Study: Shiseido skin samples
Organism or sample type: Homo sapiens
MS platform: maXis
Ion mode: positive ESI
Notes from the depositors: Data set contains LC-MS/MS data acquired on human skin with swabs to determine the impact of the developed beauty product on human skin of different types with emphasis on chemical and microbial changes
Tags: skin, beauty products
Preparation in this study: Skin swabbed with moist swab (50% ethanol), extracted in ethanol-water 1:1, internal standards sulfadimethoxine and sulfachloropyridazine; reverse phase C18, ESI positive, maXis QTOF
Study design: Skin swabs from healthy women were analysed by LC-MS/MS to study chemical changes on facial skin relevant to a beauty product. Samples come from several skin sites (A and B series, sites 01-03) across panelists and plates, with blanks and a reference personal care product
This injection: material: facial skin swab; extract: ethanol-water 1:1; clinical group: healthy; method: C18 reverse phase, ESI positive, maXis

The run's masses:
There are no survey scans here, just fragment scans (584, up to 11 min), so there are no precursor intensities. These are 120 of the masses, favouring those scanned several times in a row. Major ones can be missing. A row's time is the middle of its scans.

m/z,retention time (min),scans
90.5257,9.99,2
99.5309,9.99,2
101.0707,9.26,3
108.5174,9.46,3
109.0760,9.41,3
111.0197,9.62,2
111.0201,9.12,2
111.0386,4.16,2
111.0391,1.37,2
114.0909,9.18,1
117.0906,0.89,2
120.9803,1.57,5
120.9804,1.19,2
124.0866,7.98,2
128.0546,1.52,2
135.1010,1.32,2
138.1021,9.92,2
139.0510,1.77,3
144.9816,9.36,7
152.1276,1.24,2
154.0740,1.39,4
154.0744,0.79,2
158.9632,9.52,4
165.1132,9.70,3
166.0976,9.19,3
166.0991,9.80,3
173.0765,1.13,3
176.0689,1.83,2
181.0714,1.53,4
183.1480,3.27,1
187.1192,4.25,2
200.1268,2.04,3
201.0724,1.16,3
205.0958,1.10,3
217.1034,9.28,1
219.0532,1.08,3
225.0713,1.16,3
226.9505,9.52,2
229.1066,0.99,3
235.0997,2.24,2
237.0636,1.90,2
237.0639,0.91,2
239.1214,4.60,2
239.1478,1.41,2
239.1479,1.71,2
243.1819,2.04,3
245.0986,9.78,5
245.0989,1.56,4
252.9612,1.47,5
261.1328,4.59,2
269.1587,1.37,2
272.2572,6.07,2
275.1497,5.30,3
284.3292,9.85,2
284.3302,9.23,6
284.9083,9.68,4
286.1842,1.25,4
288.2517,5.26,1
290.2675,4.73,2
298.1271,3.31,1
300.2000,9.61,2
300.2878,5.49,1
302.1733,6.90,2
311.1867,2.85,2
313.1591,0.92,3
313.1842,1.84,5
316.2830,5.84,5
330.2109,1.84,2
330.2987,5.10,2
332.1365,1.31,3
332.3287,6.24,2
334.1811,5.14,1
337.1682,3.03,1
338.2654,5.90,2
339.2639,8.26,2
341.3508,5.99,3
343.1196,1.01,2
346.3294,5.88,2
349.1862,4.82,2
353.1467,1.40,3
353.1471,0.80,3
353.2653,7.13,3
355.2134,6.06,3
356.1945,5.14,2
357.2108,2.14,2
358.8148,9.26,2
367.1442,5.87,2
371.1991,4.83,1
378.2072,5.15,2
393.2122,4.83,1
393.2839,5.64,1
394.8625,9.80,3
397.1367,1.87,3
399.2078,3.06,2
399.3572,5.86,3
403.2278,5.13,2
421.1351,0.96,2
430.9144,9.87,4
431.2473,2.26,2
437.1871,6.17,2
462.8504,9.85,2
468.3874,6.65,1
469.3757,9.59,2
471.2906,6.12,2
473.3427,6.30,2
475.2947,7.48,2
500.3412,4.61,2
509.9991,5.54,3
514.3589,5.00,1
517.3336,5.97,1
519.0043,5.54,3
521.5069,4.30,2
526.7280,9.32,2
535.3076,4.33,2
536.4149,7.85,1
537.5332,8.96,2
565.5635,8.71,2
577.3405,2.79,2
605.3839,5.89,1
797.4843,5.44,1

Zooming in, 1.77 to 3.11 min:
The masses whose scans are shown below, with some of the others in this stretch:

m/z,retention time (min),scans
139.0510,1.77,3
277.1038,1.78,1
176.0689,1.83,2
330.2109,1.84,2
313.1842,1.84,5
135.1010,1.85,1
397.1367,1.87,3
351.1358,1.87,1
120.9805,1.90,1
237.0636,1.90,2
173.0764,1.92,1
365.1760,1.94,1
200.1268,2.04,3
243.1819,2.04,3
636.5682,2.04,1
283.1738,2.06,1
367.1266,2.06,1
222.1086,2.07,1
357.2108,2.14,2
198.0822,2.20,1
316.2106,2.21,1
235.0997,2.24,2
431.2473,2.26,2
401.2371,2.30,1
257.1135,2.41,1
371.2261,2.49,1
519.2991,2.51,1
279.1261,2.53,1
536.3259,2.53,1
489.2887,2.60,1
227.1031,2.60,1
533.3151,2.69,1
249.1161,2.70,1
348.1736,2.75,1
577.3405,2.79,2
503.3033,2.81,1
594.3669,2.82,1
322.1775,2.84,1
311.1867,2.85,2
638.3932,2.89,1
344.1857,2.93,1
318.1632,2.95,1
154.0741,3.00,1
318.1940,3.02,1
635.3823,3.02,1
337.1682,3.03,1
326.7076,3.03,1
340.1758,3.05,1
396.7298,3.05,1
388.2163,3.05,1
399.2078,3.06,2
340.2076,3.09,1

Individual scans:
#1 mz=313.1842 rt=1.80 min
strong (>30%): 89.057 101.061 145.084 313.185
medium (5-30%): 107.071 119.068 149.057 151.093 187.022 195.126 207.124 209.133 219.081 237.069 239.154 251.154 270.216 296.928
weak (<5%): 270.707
Ion formula C13H29O8+; adduct and structure open. This scan alone may not settle the call. Much of the strong signal is not assigned to this ion.

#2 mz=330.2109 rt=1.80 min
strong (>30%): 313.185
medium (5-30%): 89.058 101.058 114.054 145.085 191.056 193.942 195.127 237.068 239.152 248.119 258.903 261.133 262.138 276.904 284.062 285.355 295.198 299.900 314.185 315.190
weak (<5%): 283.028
Tentative composition C20H28NO3+. This scan alone may not settle the call.

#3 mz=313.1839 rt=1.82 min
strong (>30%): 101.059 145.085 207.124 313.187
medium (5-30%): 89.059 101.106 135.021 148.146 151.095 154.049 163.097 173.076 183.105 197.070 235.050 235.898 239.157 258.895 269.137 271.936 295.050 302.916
Ion formula C13H29O8+; adduct and structure open. This scan alone may not settle the call.

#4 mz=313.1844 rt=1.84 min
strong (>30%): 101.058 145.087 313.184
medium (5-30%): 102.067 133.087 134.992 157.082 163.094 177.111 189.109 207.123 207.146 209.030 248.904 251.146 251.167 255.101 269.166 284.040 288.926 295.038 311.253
Likely formula C13H28O8 ([M+H]+, ion C13H29O8+).
Structure candidates for C13H28O8 [M+H]+, most likely first:
pentaerythritol ethoxylate (3/4 EO/OH), OCCOCC(COCCO)(COCCO)COCCO, p=0.38
OCCOCCOCCOCC(CO)OCCOCCO, p=0.08
COCCOC(COCCO)C(COCCO)OCCO, p=0.05
none of these, p=0.49
Annotated peaks:
313.184 C13H29O8+ (precursor)
207.123 C9H19O5+
177.111 C8H17O4+
145.087 C7H13O3+
134.992 C3H3O6+
133.087 C6H13O3+
101.058 C5H9O2+

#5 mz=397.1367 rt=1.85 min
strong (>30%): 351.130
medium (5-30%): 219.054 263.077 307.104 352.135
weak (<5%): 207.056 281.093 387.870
Neutral losses: CH2O2 to 351.130. Candidate ion formulas, none certain: C16H21N4O8+ 0.22.

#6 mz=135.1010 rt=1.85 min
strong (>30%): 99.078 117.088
Ion formula C6H15O3+; adduct and structure open. This scan alone may not settle the call.

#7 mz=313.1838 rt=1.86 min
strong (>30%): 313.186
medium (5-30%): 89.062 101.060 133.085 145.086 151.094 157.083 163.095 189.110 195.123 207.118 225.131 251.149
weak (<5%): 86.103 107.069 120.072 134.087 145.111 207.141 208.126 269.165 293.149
Tentative composition C13H29O8+. This scan alone may not settle the call.
Structure candidates for C13H28O8 [M+H]+, most likely first:
pentaerythritol ethoxylate (3/4 EO/OH), OCCOCC(COCCO)(COCCO)COCCO, p=0.24
OCCOCCOCCOCC(CO)OCCOCCO, p=0.05
COCCOC(COCCO)C(COCCO)OCCO, p=0.03
none of these, p=0.68
Annotated peaks:
313.186 C13H29O8+ (precursor)
251.149 C11H23O6+ loss of C2H6O2
195.123 C8H19O5+
145.086 C7H13O3+
133.085 C6H13O3+
107.069 C4H11O3+
101.060 C5H9O2+
89.062 C4H9O2+

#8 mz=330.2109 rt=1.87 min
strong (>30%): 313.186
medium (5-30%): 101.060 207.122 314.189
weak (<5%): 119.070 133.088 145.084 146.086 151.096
Elutes with scan 4, and together they fit one molecule, C13H28O8, as [M+H]+ there and [M+NH4]+ here. That would make the ion C13H32NO8+.
Annotated peaks:
313.186 C13H29O8+ loss of NH3
133.088 C6H13O3+
119.070 C5H11O3+
101.060 C5H9O2+

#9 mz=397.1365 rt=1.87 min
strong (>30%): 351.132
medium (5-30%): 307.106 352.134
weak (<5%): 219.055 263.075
Neutral losses: CH2O2 to 351.132. Candidate ion formulas, none certain: C16H21N4O8+ 0.19.

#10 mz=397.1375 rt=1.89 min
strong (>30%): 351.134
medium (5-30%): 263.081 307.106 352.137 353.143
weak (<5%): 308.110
Neutral losses: CH2O2 to 351.134. Candidate ion formulas, none certain: C16H21N4O8+ 0.09.

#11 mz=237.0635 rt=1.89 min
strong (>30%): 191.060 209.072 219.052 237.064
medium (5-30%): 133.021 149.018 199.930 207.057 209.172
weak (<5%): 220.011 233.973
Reads as metal adduct ion.

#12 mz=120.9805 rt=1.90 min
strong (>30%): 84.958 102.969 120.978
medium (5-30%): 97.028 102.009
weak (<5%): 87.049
Reads as inorganic or metal-containing ion. This scan alone may not settle the call.

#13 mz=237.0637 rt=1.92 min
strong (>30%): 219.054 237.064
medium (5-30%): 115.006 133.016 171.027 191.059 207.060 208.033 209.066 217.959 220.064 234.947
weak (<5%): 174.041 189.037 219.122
Reads as metal adduct ion.

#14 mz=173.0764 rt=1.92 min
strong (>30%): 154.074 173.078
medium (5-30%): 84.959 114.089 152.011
Tentative composition C6H14NaO4+. Another ion of the same compound would help confirm this.

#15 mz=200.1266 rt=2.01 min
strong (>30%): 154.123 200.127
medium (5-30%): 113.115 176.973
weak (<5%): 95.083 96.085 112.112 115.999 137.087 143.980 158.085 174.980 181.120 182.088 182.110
Likely formula C10H17NO3 ([M+H]+, ion C10H18NO3+). This scan alone may not settle the call.
Structure candidates for C10H17NO3 [M+H]+, most likely first:
4-(acetamidomethyl)cyclohexane-1-carboxylic acid, CC(=O)NCC1CCC(C(=O)O)CC1, p=0.25
1-acetamido-4-methylcyclohexane-1-carboxylic acid, CC(=O)NC1(C(=O)O)CCC(C)CC1, p=0.06
2-acetamido-2-cyclohexylacetic acid, CC(=O)NC(C(=O)O)C1CCCCC1, p=0.05
none of these, p=0.64
Annotated peaks:
200.127 C10H18NO3+ (precursor)
154.123 C9H16NO+ loss of CH2O2
112.112 C7H14N+ loss of C3H4O3

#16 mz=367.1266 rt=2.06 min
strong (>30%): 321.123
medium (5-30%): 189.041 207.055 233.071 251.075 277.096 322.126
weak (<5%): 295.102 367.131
Neutral losses: CH2O2 to 321.123. Candidate ion formulas, none certain: C18H18F3N2O3+ 0.54. If right, neutral C18H17F3N2O3, [M+H]+. If C18H18F3N2O3+: assigned product ions: 321.123 C17H16F3N2O+, 207.055 C10H8FN2O2+.

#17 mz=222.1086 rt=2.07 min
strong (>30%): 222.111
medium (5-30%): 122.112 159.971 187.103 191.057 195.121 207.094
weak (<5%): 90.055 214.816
Appears at about the same time as scan 15, and the two masses fit one molecule, C10H17NO3, as [M+H]+ there and [M+Na]+ here. So this ion is probably C10H17NNaO3+.

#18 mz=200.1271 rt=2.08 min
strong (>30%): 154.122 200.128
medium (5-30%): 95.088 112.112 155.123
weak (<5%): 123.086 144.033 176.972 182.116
Likely formula C10H17NO3 ([M+H]+, ion C10H18NO3+). This scan alone may not settle the call.
Structure candidates for C10H17NO3 [M+H]+, most likely first:
1-acetamido-4-methylcyclohexane-1-carboxylic acid, CC(=O)NC1(C(=O)O)CCC(C)CC1, p=0.13
none of these, p=0.87
Annotated peaks:
200.128 C10H18NO3+ (precursor)
154.122 C9H16NO+ loss of CH2O2
112.112 C7H14N+ loss of C3H4O3

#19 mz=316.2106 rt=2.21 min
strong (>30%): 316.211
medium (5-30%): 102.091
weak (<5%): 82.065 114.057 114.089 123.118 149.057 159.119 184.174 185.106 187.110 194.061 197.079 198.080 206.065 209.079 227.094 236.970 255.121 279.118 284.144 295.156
Likely formula C16H29NO5 ([M+H]+, ion C16H30NO5+). This scan alone may not settle the call.
Structure candidates for C16H29NO5 [M+H]+, most likely first:
COC(=O)CCC(=O)OCCN1C(C)(C)CC(O)CC1(C)C, p=0.09
CC1(C)CC(OC(=O)CCCC(=O)O)CC(C)(C)N1CCO (in silico), p=0.03
none of these, p=0.88
Annotated peaks:
316.211 C16H30NO5+ (precursor)
187.110 C13H15O+
123.118 C9H15+
114.057 C5H8NO2+
102.091 C5H12NO+
82.065 C5H8N+

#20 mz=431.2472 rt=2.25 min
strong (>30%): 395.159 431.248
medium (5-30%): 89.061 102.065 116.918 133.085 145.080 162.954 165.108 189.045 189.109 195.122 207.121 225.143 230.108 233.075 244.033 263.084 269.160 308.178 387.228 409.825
Fragments with one fitting formula: 102.065 C3H8N3O+, 89.061 C4H9O2+. Commonly read as 89.061 (polyethylene glycol unit), though other structures fit.

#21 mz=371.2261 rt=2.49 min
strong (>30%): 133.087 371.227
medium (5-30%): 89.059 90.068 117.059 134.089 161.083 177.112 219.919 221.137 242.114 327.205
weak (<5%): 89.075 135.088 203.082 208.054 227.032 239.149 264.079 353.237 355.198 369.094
Likely Octaethylene glycol, OCCOCCOCCOCCOCCOCCOCCOCCO (C16H34O9, [M+H]+).
Structure candidates for C16H34O9 [M+H]+, most likely first:
Octaethylene glycol, OCCOCCOCCOCCOCCOCCOCCOCCO, p=0.84
none of these, p=0.16
Annotated peaks:
371.227 C16H35O9+ (precursor)
355.198 C15H31O9+ loss of CH4
327.205 C14H31O8+ loss of C2H4O
239.149 C10H23O6+ (*OCCOCCOCCOCCOCCO)
221.137 C10H21O5+ (*CCOCCOCCOCCOCCO)
177.112 C8H17O4+ (*CCOCCOCCOCCO)
133.087 C6H13O3+ (*CCOCCOCCO)
89.059 C4H9O2+ (*CCOCCO)

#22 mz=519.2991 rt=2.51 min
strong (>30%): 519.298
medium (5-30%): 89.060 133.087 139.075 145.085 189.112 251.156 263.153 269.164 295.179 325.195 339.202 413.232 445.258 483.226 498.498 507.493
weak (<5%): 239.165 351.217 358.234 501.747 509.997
Fragments with one fitting formula: 89.060 C4H9O2+. Commonly read as 89.060 (polyethylene glycol unit), though other structures fit.

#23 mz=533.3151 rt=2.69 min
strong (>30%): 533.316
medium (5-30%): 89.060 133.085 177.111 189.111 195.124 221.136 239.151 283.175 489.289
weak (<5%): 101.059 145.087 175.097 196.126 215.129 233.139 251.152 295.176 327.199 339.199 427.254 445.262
Likely formula C23H48O13 ([M+H]+, ion C23H49O13+).
Structure candidates for C23H48O13 [M+H]+, most likely first:
OCCOCCOCCOCCOCCOCC(O)COCCOCCOCCOCCOCCO (in silico), p=0.05
OCCOCCOCCOCCOCCOCCOCC(O)COCCOCCOCCOCCO (in silico), p=0.03
OCCOCCOCCOCC(COCCOCCO)(COCCOCCO)COCCOCCO, p=0.03
none of these, p=0.89
Annotated peaks:
533.316 C23H49O13+ (precursor)
489.289 C21H45O12+ loss of C2H4O
445.262 C19H41O11+ loss of C4H8O2
427.254 C19H39O10+
339.199 C15H31O8+
327.199 C14H31O8+
295.176 C13H27O7+
283.175 C12H27O7+
251.152 C11H23O6+
239.151 C10H23O6+
233.139 C11H21O5+
221.136 C10H21O5+
215.129 C11H19O4+
195.124 C8H19O5+
189.111 C9H17O4+
177.111 C8H17O4+
175.097 C8H15O4+
145.087 C7H13O3+
133.085 C6H13O3+
101.059 C5H9O2+
89.060 C4H9O2+

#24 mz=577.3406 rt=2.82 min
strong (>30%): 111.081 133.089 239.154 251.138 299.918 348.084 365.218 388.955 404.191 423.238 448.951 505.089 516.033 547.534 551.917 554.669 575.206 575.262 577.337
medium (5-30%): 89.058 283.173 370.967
Tentative composition C25H53O14+. This scan alone may not settle the call. Much of the strong signal is not assigned to this ion.

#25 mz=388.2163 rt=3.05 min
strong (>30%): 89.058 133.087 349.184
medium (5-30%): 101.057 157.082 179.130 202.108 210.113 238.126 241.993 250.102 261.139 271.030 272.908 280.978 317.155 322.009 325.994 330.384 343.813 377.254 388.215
Tentative composition C22H30NO5+. This spectrum alone may not be enough to confirm it. Much of the strong signal is not assigned to this ion.

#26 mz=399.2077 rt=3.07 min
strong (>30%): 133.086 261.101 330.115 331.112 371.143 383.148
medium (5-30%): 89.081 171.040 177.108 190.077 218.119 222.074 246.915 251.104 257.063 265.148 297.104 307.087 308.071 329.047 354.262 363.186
Neutral losses: 2 H2O to 363.186.

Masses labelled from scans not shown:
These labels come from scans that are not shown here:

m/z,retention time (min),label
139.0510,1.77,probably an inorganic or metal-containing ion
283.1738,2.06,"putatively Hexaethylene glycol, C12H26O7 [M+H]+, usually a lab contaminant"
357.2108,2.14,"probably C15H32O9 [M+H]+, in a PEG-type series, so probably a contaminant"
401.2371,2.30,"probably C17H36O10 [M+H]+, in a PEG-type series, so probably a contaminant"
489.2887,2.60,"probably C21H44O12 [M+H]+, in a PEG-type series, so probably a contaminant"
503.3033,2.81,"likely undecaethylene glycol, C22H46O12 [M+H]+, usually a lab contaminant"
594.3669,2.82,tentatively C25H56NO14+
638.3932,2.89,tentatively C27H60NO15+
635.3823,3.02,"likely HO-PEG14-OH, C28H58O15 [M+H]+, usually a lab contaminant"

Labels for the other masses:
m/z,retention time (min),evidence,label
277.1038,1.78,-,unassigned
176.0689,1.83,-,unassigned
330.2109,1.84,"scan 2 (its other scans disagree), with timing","tentatively C20H28NO3+, though it may just be [M+NH4]+ of the molecule that gives 313.1842 (C13H28O8)"
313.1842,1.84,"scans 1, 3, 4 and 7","probably C13H28O8 [M+H]+, in a PEG-type series, so probably a contaminant"
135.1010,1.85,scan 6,probably C6H15O3+
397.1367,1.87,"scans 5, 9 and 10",unassigned
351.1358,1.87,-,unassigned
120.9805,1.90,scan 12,probably an inorganic or metal-containing ion
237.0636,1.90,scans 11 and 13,probably a metal adduct ion
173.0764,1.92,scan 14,tentatively C6H14NaO4+
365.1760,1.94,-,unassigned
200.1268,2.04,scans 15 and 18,probably C10H17NO3 [M+H]+
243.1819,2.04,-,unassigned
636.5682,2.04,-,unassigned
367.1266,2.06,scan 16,unassigned
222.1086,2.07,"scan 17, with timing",probably [M+Na]+ of the molecule that gives 200.1268 (C10H17NO3)
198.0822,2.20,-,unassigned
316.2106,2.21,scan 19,probably C16H29NO5 [M+H]+
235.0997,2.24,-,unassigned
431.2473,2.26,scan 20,unassigned
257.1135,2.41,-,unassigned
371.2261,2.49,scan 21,"likely Octaethylene glycol, C16H34O9 [M+H]+, usually a lab contaminant"
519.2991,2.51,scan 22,unassigned
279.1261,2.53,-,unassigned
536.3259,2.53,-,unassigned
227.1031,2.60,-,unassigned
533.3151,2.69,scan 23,"probably C23H48O13 [M+H]+, in a PEG-type series, so probably a contaminant"
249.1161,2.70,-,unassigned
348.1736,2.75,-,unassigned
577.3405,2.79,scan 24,"tentatively C25H53O14+ (the spectrum may be mixed), in a PEG-type series, so probably a contaminant"
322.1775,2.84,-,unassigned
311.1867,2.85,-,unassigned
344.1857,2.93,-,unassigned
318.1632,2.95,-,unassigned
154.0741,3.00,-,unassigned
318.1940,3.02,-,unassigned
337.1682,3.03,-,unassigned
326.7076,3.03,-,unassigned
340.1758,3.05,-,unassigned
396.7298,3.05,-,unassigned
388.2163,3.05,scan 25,tentatively C22H30NO5+ (the spectrum may be mixed)
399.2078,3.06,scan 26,unassigned
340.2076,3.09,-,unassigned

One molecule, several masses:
- At 2.04 min, 2 masses probably come from one molecule, C10H17NO3: 200.1268 [M+H]+ and 222.1086 [M+Na]+.